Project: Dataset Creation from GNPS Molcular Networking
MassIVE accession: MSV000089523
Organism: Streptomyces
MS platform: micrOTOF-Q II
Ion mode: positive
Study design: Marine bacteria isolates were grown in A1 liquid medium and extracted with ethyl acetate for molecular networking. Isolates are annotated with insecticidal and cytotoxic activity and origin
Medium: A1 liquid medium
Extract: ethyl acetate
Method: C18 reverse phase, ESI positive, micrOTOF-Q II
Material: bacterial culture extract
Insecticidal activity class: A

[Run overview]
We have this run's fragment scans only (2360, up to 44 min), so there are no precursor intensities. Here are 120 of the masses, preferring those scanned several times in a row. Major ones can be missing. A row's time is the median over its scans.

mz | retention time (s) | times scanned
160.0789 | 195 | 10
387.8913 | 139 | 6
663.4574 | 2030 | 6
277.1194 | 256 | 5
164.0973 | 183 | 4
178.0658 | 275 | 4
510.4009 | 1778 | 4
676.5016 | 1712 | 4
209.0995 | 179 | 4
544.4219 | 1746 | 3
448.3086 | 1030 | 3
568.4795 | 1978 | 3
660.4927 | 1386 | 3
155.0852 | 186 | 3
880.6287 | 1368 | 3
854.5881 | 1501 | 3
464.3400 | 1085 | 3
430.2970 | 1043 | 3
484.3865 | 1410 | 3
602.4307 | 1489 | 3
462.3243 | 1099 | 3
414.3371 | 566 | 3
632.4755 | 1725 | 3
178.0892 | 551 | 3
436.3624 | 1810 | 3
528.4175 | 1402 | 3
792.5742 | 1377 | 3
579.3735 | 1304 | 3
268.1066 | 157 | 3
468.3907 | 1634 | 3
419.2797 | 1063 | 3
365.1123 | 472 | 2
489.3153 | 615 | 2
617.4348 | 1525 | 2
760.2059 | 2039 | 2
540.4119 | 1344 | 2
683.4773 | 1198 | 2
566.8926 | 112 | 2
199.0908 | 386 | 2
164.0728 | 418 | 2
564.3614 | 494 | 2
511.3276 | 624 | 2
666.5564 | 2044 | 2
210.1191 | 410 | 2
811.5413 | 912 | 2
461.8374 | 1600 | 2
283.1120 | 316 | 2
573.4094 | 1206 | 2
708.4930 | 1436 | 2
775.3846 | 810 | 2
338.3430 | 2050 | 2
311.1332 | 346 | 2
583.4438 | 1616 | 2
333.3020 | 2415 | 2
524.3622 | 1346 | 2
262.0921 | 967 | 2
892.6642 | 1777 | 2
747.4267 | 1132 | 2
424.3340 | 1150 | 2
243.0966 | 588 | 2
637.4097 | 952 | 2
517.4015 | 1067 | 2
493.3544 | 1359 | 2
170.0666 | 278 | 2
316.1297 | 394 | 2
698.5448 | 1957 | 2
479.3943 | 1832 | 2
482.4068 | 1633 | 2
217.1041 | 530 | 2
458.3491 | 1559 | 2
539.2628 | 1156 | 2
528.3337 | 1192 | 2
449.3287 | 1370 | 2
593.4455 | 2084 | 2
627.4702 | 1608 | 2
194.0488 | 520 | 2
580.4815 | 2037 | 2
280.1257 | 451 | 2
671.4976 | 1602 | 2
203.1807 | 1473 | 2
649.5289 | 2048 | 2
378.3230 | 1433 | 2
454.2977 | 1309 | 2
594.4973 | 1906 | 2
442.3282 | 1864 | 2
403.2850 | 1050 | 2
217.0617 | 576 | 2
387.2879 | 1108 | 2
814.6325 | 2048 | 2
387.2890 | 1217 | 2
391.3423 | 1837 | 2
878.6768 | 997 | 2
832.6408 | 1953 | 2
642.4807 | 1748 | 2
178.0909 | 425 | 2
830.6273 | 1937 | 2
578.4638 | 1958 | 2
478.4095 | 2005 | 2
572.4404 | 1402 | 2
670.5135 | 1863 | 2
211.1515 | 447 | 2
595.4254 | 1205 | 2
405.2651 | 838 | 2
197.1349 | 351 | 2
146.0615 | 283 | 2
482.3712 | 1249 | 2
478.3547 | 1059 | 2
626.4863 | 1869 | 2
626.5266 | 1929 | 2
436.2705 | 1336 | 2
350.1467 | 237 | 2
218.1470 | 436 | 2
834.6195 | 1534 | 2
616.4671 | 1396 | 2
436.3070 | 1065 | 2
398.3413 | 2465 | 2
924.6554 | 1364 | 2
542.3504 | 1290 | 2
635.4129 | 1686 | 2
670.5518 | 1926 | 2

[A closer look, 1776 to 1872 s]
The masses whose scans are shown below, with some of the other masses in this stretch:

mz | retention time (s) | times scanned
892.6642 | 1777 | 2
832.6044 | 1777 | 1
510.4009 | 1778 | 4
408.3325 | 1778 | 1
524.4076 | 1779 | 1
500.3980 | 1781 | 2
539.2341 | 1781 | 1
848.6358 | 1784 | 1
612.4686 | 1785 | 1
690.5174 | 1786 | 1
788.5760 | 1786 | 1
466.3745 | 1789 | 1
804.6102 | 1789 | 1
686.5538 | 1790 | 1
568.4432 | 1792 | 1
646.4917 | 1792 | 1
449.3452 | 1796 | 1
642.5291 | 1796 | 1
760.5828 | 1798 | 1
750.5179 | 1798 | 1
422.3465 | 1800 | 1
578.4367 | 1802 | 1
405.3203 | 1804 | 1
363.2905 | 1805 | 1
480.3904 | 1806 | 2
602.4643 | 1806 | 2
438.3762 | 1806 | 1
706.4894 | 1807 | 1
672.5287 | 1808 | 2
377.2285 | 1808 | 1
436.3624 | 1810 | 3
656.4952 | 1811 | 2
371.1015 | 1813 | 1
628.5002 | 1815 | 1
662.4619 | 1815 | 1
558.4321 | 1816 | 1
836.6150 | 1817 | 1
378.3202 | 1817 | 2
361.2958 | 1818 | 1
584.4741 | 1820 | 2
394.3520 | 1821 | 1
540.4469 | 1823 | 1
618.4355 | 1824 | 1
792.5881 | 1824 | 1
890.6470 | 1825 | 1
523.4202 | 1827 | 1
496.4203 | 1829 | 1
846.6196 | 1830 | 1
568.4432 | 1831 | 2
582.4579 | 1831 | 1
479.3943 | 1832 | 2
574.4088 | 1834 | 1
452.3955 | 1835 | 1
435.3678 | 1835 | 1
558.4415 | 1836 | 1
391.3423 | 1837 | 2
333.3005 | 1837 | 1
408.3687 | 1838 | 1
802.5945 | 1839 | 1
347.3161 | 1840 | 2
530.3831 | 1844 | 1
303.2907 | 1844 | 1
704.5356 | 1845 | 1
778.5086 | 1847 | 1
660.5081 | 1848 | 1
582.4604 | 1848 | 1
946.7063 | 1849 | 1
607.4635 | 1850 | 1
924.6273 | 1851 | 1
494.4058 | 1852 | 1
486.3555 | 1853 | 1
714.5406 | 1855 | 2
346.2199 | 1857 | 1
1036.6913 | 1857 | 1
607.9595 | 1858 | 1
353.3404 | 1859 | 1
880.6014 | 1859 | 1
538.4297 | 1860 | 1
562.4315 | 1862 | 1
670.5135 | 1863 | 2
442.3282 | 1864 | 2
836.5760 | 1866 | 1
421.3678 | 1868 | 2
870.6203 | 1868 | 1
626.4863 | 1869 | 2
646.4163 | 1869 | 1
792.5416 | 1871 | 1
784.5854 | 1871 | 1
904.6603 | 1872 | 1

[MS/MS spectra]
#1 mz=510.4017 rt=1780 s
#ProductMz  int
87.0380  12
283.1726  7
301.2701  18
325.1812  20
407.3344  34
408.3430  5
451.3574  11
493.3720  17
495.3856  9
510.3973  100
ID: Precursor loses NH3 to 493.3720. Formula candidates: C30H56NO3S+ 0.11. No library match.

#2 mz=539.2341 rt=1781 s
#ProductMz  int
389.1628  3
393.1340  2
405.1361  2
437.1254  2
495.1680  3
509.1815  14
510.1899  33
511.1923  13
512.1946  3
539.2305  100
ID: Likely formula C36H30N2O3 ([M+H]+, ion C36H31N2O3+). Likely class: Benzopyrans.
Peak formulas, by exact mass:
  m/z 389.1628 C27H21N2O+ loss of C9H10O2
  m/z 405.1361 C30H17N2+ loss of C6H14O3
  m/z 437.1254 C30H17N2O2+ loss of C6H14O
  m/z 495.1680 C33H23N2O3+ loss of C3H8
  m/z 509.1815 C34H25N2O3+ loss of C2H6
  m/z 539.2305 C36H31N2O3+ (precursor)
Chance of each structure for C36H30N2O3 [M+H]+:
  24% CCN(c1ccc(C)cc1)c1ccc2c(c1)Oc1cc(C)c(Nc3ccccc3)cc1C21OC(=O)c2ccccc21
  18% CCN(c1ccc2c(c1)Oc1cc(C)c(Nc3ccccc3)cc1C21OC(=O)c2ccccc21)c1ccccc1C
  4% CCN(c1ccccc1)c1ccc2c(c1)Oc1cc(C)c(Nc3ccc(C)cc3)cc1C21OC(=O)c2ccccc21
  54% something else

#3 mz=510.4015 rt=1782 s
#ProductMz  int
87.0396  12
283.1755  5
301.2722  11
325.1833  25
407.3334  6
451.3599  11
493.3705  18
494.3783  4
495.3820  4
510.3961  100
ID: Precursor loses NH3 to 493.3705. Formula: undetermined. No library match.

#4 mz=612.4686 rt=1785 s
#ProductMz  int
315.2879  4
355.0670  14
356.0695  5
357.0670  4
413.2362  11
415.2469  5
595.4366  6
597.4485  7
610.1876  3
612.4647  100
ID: Reads as siloxane background ion.

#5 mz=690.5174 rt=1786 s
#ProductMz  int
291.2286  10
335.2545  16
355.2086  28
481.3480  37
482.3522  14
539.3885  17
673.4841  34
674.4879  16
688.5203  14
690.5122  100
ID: Tentative composition C37H72NO10+.
Peak formulas, by exact mass:
  m/z 291.2286 C19H31O2+
  m/z 335.2545 C21H35O3+
  m/z 355.2086 C19H31O6+
  m/z 673.4841 C37H69O10+ loss of NH3
  m/z 690.5122 C37H72NO10+ (precursor)

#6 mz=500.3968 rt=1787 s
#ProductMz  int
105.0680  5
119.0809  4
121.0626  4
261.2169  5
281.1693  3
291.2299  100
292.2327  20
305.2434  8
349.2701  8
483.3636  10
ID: Tentative composition C28H54NO6+. Some main peaks are unassigned, so the spectrum may be mixed.

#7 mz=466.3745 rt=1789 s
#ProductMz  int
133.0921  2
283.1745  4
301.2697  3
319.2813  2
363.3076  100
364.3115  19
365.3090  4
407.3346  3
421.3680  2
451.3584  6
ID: Formula candidates: C28H52NO2S+ 0.61. If right, neutral C28H51NO2S, [M+H]+. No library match.

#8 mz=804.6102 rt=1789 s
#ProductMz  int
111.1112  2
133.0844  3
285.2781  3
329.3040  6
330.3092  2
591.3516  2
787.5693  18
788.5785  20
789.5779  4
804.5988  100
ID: Likely formula C40H82O14 ([M+NH4]+, ion C40H86NO14+). A better scan would help confirm this.
Peak formulas, by exact mass:
  m/z 133.0844 C6H13O3+
  m/z 285.2781 C18H37O2+
  m/z 329.3040 C20H41O3+
  m/z 591.3516 C26H55O14+
  m/z 787.5693 C40H83O14+ loss of NH3
  m/z 804.5988 C40H86NO14+ (precursor)
Chance of each structure for C40H82O14 [M+NH4]+:
  39% CCCCCCCCCCCCCCOCCOCCOCCOCCOCCOCCOCCOCCOCCOCCOCCOCCOCCO
  61% something else

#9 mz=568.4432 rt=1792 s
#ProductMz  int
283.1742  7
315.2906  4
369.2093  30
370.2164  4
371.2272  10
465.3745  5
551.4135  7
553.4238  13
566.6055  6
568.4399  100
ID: Precursor loses NH3 to 551.4135. Formula candidates: C29H62NO9+ 0.57. If right, neutral C29H58O9, [M+NH4]+. Under C29H62NO9+: assigned ions: 551.4135 C29H59O9+, 465.3745 C25H53O7+, 371.2272 C16H35O9+, 369.2093 C16H33O9+, 315.2906 C19H39O3+, 283.1742 C12H27O7+. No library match.

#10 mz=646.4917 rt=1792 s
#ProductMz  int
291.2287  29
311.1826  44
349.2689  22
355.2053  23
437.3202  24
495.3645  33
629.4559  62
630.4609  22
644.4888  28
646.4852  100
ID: Tentative composition C35H68NO9+.
Peak formulas, by exact mass:
  m/z 291.2287 C19H31O2+
  m/z 311.1826 C17H27O5+
  m/z 349.2689 C22H37O3+
  m/z 629.4559 C35H65O9+ loss of NH3
  m/z 646.4852 C35H68NO9+ (precursor)

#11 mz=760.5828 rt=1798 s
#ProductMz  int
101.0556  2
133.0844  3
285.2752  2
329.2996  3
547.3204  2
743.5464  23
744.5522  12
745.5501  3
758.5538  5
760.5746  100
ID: [M+NH4]+ of C38H78O13; a weak lead is CCCCCCCCCCCCCCOCCOCCOCCOCCOCCOCCOCCOCCOCCOCCOCCOCCO or something close to it. Likely class: Organooxygen compounds.
Peak formulas, by exact mass:
  m/z 133.0844 C6H13O3+
  m/z 285.2752 C18H37O2+
  m/z 743.5464 C38H79O13+ loss of NH3
  m/z 760.5746 C38H82NO13+ (precursor)

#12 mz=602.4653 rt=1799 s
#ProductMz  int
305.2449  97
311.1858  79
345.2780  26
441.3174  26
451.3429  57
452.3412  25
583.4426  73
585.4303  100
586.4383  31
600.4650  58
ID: Tentative composition C33H64NO8+.
Peak formulas, by exact mass:
  m/z 305.2449 C20H33O2+
  m/z 311.1858 C17H27O5+
  m/z 441.3174 C25H45O6+ loss of C8H19NO2
  m/z 585.4303 C33H61O8+ loss of NH3

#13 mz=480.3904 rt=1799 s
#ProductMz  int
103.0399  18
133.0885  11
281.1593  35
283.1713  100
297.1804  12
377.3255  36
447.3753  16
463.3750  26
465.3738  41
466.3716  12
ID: Formula candidates: C25H54NO7+ 0.23. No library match.

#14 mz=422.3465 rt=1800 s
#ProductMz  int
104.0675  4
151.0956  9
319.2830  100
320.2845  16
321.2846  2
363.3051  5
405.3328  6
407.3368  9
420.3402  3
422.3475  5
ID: Formula candidates: C22H48NO6+ 0.15. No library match.

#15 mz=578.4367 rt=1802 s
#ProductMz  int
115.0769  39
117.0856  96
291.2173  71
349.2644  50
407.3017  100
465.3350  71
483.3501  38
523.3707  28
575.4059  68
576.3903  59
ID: Formula: undetermined. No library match.

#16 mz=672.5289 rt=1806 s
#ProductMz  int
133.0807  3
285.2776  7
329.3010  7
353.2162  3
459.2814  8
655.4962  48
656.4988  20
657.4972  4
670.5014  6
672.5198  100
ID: [M+NH4]+ of C34H70O11; a weak lead is CCCCCCCCCCCCCCOCCOCCOCCOCCOCCOCCOCCOCCOCCOCCO or something close to it. Likely class: Organooxygen compounds.
Peak formulas, by exact mass:
  m/z 285.2776 C18H37O2+
  m/z 329.3010 C20H41O3+
  m/z 353.2162 C16H33O8+
  m/z 459.2814 C20H43O11+
  m/z 655.4962 C34H71O11+ loss of NH3
  m/z 672.5198 C34H74NO11+ (precursor)

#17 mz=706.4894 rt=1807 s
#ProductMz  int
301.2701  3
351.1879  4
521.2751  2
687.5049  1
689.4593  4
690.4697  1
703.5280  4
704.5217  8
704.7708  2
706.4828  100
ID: Precursor loses NH3 to 689.4593. Formula: undetermined. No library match.

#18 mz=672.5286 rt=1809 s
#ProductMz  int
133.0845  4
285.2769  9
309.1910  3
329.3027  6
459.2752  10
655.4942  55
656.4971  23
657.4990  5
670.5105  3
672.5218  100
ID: The ion is C34H74NO11+. Likely class: Organooxygen compounds.
Peak formulas, by exact mass:
  m/z 133.0845 C6H13O3+
  m/z 285.2769 C18H37O2+
  m/z 309.1910 C14H29O7+
  m/z 329.3027 C20H41O3+
  m/z 459.2752 C20H43O11+
  m/z 655.4942 C34H71O11+ loss of NH3
  m/z 672.5218 C34H74NO11+ (precursor)

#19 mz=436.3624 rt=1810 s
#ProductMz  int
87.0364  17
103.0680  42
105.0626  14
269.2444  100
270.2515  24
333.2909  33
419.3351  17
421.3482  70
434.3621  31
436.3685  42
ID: Precursor loses NH3 to 419.3351. Formula: undetermined. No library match.

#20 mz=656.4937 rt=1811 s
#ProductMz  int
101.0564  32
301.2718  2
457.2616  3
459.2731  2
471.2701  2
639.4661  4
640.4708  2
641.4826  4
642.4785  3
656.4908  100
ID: Precursor loses NH3 to 639.4661. Formula: undetermined. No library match.

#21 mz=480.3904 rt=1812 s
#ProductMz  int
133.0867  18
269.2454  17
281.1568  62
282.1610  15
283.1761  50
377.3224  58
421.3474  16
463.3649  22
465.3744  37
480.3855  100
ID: Formula candidates: C25H54NO7+ 0.70. If right, neutral C25H50O7, [M+NH4]+. Under C25H54NO7+: fragments: 463.3649 C25H51O7+, 421.3474 C23H49O6+, 377.3224 C21H45O5+, 283.1761 C12H27O7+, 281.1568 C12H25O7+. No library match.

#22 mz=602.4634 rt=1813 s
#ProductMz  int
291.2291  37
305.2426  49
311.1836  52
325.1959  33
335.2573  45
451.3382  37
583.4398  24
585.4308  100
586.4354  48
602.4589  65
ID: Tentative composition C33H64NO8+.
Peak formulas, by exact mass:
  m/z 291.2291 C19H31O2+
  m/z 305.2426 C20H33O2+
  m/z 311.1836 C17H27O5+
  m/z 585.4308 C33H61O8+ loss of NH3
  m/z 602.4589 C33H64NO8+ (precursor)

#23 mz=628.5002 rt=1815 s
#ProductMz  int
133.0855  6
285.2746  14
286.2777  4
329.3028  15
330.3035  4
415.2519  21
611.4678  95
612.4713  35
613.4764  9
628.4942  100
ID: Tentative composition C32H70NO10+. Likely class: Organooxygen compounds.
Peak formulas, by exact mass:
  m/z 133.0855 C6H13O3+
  m/z 285.2746 C18H37O2+
  m/z 329.3028 C20H41O3+
  m/z 415.2519 C18H39O10+
  m/z 611.4678 C32H67O10+ loss of NH3
  m/z 628.4942 C32H70NO10+ (precursor)

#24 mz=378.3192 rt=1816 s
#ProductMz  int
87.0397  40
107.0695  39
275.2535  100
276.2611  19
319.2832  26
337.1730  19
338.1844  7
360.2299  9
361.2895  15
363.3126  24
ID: Precursor loses NH3 to 361.2895. By mass alone: 107.0695 C4H11O3+. Formula: undetermined. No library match.

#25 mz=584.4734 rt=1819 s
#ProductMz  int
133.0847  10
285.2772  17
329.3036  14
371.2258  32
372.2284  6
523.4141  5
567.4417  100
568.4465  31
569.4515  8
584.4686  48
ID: [M+NH4]+ of C30H62O9; a weak lead is CCCCCCCCCCCCCCOCCOCCOCCOCCOCCOCCOCCOCCO or something close to it. Likely class: Organooxygen compounds.
Peak formulas, by exact mass:
  m/z 133.0847 C6H13O3+
  m/z 285.2772 C18H37O2+
  m/z 371.2258 C16H35O9+
  m/z 523.4141 C28H59O8+ loss of C2H7NO
  m/z 567.4417 C30H63O9+ loss of NH3
  m/z 584.4686 C30H66NO9+ (precursor)

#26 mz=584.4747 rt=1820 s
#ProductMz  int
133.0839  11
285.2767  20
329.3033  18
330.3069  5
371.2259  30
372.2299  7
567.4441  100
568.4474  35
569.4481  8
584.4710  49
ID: [M+NH4]+ of C30H62O9; a weak lead is CCCCCCCCCCCCCCOCCOCCOCCOCCOCCOCCOCCOCCO or something close to it. Likely class: Organooxygen compounds.
Peak formulas, by exact mass:
  m/z 133.0839 C6H13O3+
  m/z 285.2767 C18H37O2+
  m/z 371.2259 C16H35O9+
  m/z 567.4441 C30H63O9+ loss of NH3
  m/z 584.4710 C30H66NO9+ (precursor)

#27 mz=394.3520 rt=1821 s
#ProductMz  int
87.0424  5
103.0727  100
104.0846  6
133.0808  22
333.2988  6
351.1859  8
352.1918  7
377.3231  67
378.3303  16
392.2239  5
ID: Tentative composition C21H48NO5+. This spectrum alone may not be enough to confirm it. Some main peaks are unassigned, so the spectrum may be mixed.

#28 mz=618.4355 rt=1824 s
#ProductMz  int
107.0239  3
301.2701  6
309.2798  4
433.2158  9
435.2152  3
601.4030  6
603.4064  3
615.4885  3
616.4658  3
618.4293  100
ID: Precursor loses NH3 to 601.4030. Formula: undetermined. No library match.

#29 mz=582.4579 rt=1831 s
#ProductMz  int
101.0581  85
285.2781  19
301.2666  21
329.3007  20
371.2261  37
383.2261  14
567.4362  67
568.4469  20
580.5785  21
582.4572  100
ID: Formula: undetermined. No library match.

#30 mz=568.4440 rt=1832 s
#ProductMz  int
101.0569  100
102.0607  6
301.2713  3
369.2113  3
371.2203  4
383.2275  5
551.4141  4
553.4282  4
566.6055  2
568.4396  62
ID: Formula candidates: C35H58N3O3+ 0.14. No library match.

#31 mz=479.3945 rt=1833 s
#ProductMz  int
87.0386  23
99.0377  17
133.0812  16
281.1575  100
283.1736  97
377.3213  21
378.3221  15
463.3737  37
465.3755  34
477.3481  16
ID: Tentative composition C26H55O7+. This ion alone may not settle the call.
Peak formulas, by exact mass:
  m/z 281.1575 C12H25O7+ loss of C14H30
  m/z 283.1736 C12H27O7+ loss of C14H28
  m/z 377.3213 C21H45O5+ loss of C5H10O2
  m/z 465.3755 C25H53O7+ loss of CH2

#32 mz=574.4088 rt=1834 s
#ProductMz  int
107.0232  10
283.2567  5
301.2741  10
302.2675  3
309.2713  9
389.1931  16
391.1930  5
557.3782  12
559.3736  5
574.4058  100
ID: Precursor loses NH3 to 557.3782. Formula: undetermined. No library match.

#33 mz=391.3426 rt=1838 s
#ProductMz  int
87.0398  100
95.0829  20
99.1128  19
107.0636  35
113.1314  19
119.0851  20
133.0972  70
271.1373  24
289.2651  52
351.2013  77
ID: The ion is C22H47O5+. This ion alone may not settle the call. Some main peaks are unassigned, so the spectrum may be mixed.

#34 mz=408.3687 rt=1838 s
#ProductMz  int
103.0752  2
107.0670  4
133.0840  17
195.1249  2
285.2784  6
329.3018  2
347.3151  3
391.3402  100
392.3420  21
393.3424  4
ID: [M+NH4]+ of C22H46O5; a weak lead is 2-[2-[2-(2-tetradecoxyethoxy)ethoxy]ethoxy]ethanol, CCCCCCCCCCCCCCOCCOCCOCCOCCO or something close to it. Likely class: Organooxygen compounds.
Peak formulas, by exact mass:
  m/z 391.3402 C22H47O5+ loss of NH3

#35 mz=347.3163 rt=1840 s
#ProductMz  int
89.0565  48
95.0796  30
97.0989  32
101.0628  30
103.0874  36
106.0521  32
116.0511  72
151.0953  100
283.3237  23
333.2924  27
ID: By mass alone: 103.0874 C4H11N2O+, 97.0989 C7H13+. Formula: undetermined. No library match.

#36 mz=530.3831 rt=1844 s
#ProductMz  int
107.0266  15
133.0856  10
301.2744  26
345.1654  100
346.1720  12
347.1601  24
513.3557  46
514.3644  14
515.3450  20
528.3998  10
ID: Precursor loses NH3 to 513.3557. Formula candidates: C27H52N3O7+ 0.54. Under C27H52N3O7+: peaks explained: 513.3557 C27H49N2O7+, 345.1654 C15H25N2O7+, 301.2744 C18H37O3+. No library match.

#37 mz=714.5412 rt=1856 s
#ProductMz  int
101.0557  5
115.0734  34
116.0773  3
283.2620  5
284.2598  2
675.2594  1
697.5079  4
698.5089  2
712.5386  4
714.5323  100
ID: [M+NH4]+ of C36H72O12; a weak lead is CCCCCCCCCCCCCCCC(=O)OCCOCCOCCOCCOCCOCCOCCOCCOCCOCCO or something close to it. A better scan would help confirm this.
Peak formulas, by exact mass:
  m/z 115.0734 C6H11O2+
  m/z 283.2620 C18H35O2+
  m/z 284.2598 C17H34NO2+
  m/z 697.5079 C36H73O12+ loss of NH3
  m/z 698.5089 C35H72NO12+ loss of CH4
  m/z 714.5323 C36H76NO12+ (precursor)

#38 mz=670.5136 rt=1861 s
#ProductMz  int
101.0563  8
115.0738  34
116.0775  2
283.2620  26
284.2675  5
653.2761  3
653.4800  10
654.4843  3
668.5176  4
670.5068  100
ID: [M+NH4]+ of C34H68O11; a weak lead is CCCCCCCCCCCCCCCC(=O)OCCOCCOCCOCCOCCOCCOCCOCCOCCO or something close to it. Likely class: Fatty Acyls. A better scan would help confirm this.
Peak formulas, by exact mass:
  m/z 115.0738 C6H11O2+
  m/z 283.2620 C18H35O2+
  m/z 653.4800 C34H69O11+ loss of NH3
  m/z 670.5068 C34H72NO11+ (precursor)

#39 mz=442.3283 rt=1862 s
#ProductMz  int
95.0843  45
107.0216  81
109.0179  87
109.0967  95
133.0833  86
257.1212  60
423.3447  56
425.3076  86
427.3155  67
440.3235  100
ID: Tentative composition C23H44N3O5+. This spectrum alone may not be enough to confirm it.

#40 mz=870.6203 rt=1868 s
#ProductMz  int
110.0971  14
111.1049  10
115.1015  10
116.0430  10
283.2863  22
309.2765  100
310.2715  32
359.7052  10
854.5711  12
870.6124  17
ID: By mass alone: 110.0971 C7H12N+. Formula: undetermined. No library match.

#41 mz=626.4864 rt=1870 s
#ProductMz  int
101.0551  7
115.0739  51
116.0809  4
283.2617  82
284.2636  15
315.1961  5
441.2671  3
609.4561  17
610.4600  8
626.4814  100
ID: [M+NH4]+ of C32H64O10; a weak lead is CCCCCCCCCCCCCCCC(=O)OCCOCCOCCOCCOCCOCCOCCOCCO or something close to it.
Peak formulas, by exact mass:
  m/z 115.0739 C6H11O2+
  m/z 283.2617 C18H35O2+
  m/z 315.1961 C20H27O3+
  m/z 609.4561 C32H65O10+ loss of NH3
  m/z 626.4814 C32H68NO10+ (precursor)

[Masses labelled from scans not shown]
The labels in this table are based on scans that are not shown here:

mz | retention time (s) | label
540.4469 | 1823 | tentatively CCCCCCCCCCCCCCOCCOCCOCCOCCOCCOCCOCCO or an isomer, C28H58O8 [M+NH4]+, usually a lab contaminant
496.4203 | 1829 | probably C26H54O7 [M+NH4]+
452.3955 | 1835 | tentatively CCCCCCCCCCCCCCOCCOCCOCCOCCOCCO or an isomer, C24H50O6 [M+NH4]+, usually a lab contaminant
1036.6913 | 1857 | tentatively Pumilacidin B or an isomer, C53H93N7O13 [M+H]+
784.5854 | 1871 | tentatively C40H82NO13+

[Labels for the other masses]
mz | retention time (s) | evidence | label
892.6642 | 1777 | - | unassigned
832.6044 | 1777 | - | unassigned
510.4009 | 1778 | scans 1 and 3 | unassigned
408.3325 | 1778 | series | probably an ethoxylated polymer, one of a series 44.026 Da apart in neutral mass
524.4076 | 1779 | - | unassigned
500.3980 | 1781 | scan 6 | tentatively C28H54NO6+ (the spectrum may be mixed), in a PEG-type series, so probably a contaminant
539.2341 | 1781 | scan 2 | probably C36H30N2O3 [M+H]+
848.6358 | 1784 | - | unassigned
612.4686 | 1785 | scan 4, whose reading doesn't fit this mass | unassigned
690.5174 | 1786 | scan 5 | tentatively C37H72NO10+, in a PEG-type series, so probably a contaminant
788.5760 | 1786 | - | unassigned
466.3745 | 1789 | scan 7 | unassigned
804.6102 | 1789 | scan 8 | probably C40H82O14 [M+NH4]+
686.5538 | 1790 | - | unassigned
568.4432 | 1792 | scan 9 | unassigned
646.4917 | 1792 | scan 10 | tentatively C35H68NO9+, in a PEG-type series, so probably a contaminant
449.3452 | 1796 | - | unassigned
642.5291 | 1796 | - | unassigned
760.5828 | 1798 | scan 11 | tentatively CCCCCCCCCCCCCCOCCOCCOCCOCCOCCOCCOCCOCCOCCOCCOCCOCCO or an isomer, C38H78O13 [M+NH4]+, usually a lab contaminant
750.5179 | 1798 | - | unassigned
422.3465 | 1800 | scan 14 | unassigned
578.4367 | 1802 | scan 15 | unassigned
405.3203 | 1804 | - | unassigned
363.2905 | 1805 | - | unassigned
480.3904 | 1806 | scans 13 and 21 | unassigned
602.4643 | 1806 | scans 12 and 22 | tentatively C33H64NO8+, in a PEG-type series, so probably a contaminant
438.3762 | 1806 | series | probably an ethoxylated polymer, one of a series 44.026 Da apart in neutral mass
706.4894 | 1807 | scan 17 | unassigned
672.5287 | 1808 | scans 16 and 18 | tentatively CCCCCCCCCCCCCCOCCOCCOCCOCCOCCOCCOCCOCCOCCOCCO or an isomer, C34H70O11 [M+NH4]+, usually a lab contaminant
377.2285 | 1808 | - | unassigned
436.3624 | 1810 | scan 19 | unassigned
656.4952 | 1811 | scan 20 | unassigned
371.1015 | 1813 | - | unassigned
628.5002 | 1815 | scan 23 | tentatively C32H70NO10+
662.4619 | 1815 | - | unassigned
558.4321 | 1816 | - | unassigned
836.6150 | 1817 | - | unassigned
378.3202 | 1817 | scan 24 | unassigned
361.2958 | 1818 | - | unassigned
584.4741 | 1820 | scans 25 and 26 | tentatively CCCCCCCCCCCCCCOCCOCCOCCOCCOCCOCCOCCOCCO or an isomer, C30H62O9 [M+NH4]+, usually a lab contaminant
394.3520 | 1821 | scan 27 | tentatively C21H48NO5+ (the spectrum may be mixed), in a PEG-type series, so probably a contaminant
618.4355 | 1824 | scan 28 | unassigned
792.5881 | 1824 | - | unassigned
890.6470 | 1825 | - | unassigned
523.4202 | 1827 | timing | probably [M+H]+ of the molecule that gives 540.4469 (tentatively CCCCCCCCCCCCCCOCCOCCOCCOCCOCCOCCOCCO or an isomer), usually a lab contaminant
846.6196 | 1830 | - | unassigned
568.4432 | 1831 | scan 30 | unassigned
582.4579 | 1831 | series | probably an ethoxylated polymer, one of a series 44.026 Da apart in neutral mass
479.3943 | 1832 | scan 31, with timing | probably [M+H]+ of the molecule that gives 496.4203 (C26H54O7)
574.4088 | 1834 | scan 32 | unassigned
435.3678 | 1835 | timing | probably [M+H]+ of the molecule that gives 452.3955 (tentatively CCCCCCCCCCCCCCOCCOCCOCCOCCOCCO or an isomer), usually a lab contaminant
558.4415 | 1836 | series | probably an ethoxylated polymer, one of a series 44.026 Da apart in neutral mass
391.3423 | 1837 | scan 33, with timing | probably [M+H]+ of the molecule that gives 408.3687 (C22H46O5), usually a lab contaminant
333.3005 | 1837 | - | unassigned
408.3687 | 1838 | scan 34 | tentatively 2-[2-[2-(2-tetradecoxyethoxy)ethoxy]ethoxy]ethanol or an isomer, C22H46O5 [M+NH4]+, usually a lab contaminant
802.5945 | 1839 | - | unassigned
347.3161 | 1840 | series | probably an ethoxylated polymer, one of a series 44.026 Da apart in neutral mass
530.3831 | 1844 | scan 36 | unassigned
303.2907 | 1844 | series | probably an ethoxylated polymer, one of a series 44.026 Da apart in neutral mass
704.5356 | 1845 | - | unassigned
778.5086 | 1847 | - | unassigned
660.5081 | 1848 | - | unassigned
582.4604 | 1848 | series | probably an ethoxylated polymer, one of a series 44.026 Da apart in neutral mass
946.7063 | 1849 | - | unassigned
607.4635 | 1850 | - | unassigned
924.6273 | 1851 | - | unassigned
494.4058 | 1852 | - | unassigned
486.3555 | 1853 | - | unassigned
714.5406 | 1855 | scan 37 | tentatively CCCCCCCCCCCCCCCC(=O)OCCOCCOCCOCCOCCOCCOCCOCCOCCOCCO or an isomer, C36H72O12 [M+NH4]+, usually a lab contaminant
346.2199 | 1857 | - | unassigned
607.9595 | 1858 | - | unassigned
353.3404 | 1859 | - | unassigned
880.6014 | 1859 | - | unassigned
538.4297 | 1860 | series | probably an ethoxylated polymer, one of a series 44.026 Da apart in neutral mass
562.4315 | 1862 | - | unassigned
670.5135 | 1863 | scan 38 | tentatively CCCCCCCCCCCCCCCC(=O)OCCOCCOCCOCCOCCOCCOCCOCCOCCO or an isomer, C34H68O11 [M+NH4]+, usually a lab contaminant
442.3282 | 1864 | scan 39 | tentatively C23H44N3O5+
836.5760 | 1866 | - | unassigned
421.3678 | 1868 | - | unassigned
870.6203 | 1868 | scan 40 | unassigned
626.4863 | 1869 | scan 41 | tentatively CCCCCCCCCCCCCCCC(=O)OCCOCCOCCOCCOCCOCCOCCOCCO or an isomer, C32H64O10 [M+NH4]+, usually a lab contaminant
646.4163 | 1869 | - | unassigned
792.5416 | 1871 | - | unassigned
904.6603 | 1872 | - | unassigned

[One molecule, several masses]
- At 1823 s, 2 masses probably come from one molecule, tentatively CCCCCCCCCCCCCCOCCOCCOCCOCCOCCOCCOCCO or an isomer (C28H58O8), usually a lab contaminant: 540.4469 [M+NH4]+ and 523.4202 [M+H]+.
- At 1829 s, 2 masses probably come from one molecule, C26H54O7: 496.4203 [M+NH4]+ and 479.3943 [M+H]+.
- At 1835 s, 2 masses probably come from one molecule, tentatively CCCCCCCCCCCCCCOCCOCCOCCOCCOCCO or an isomer (C24H50O6), usually a lab contaminant: 452.3955 [M+NH4]+ and 435.3678 [M+H]+.
- At 1838 s, 2 masses probably come from one molecule, tentatively 2-[2-[2-(2-tetradecoxyethoxy)ethoxy]ethoxy]ethanol or an isomer (C22H46O5), usually a lab contaminant: 408.3687 [M+NH4]+ and 391.3423 [M+H]+.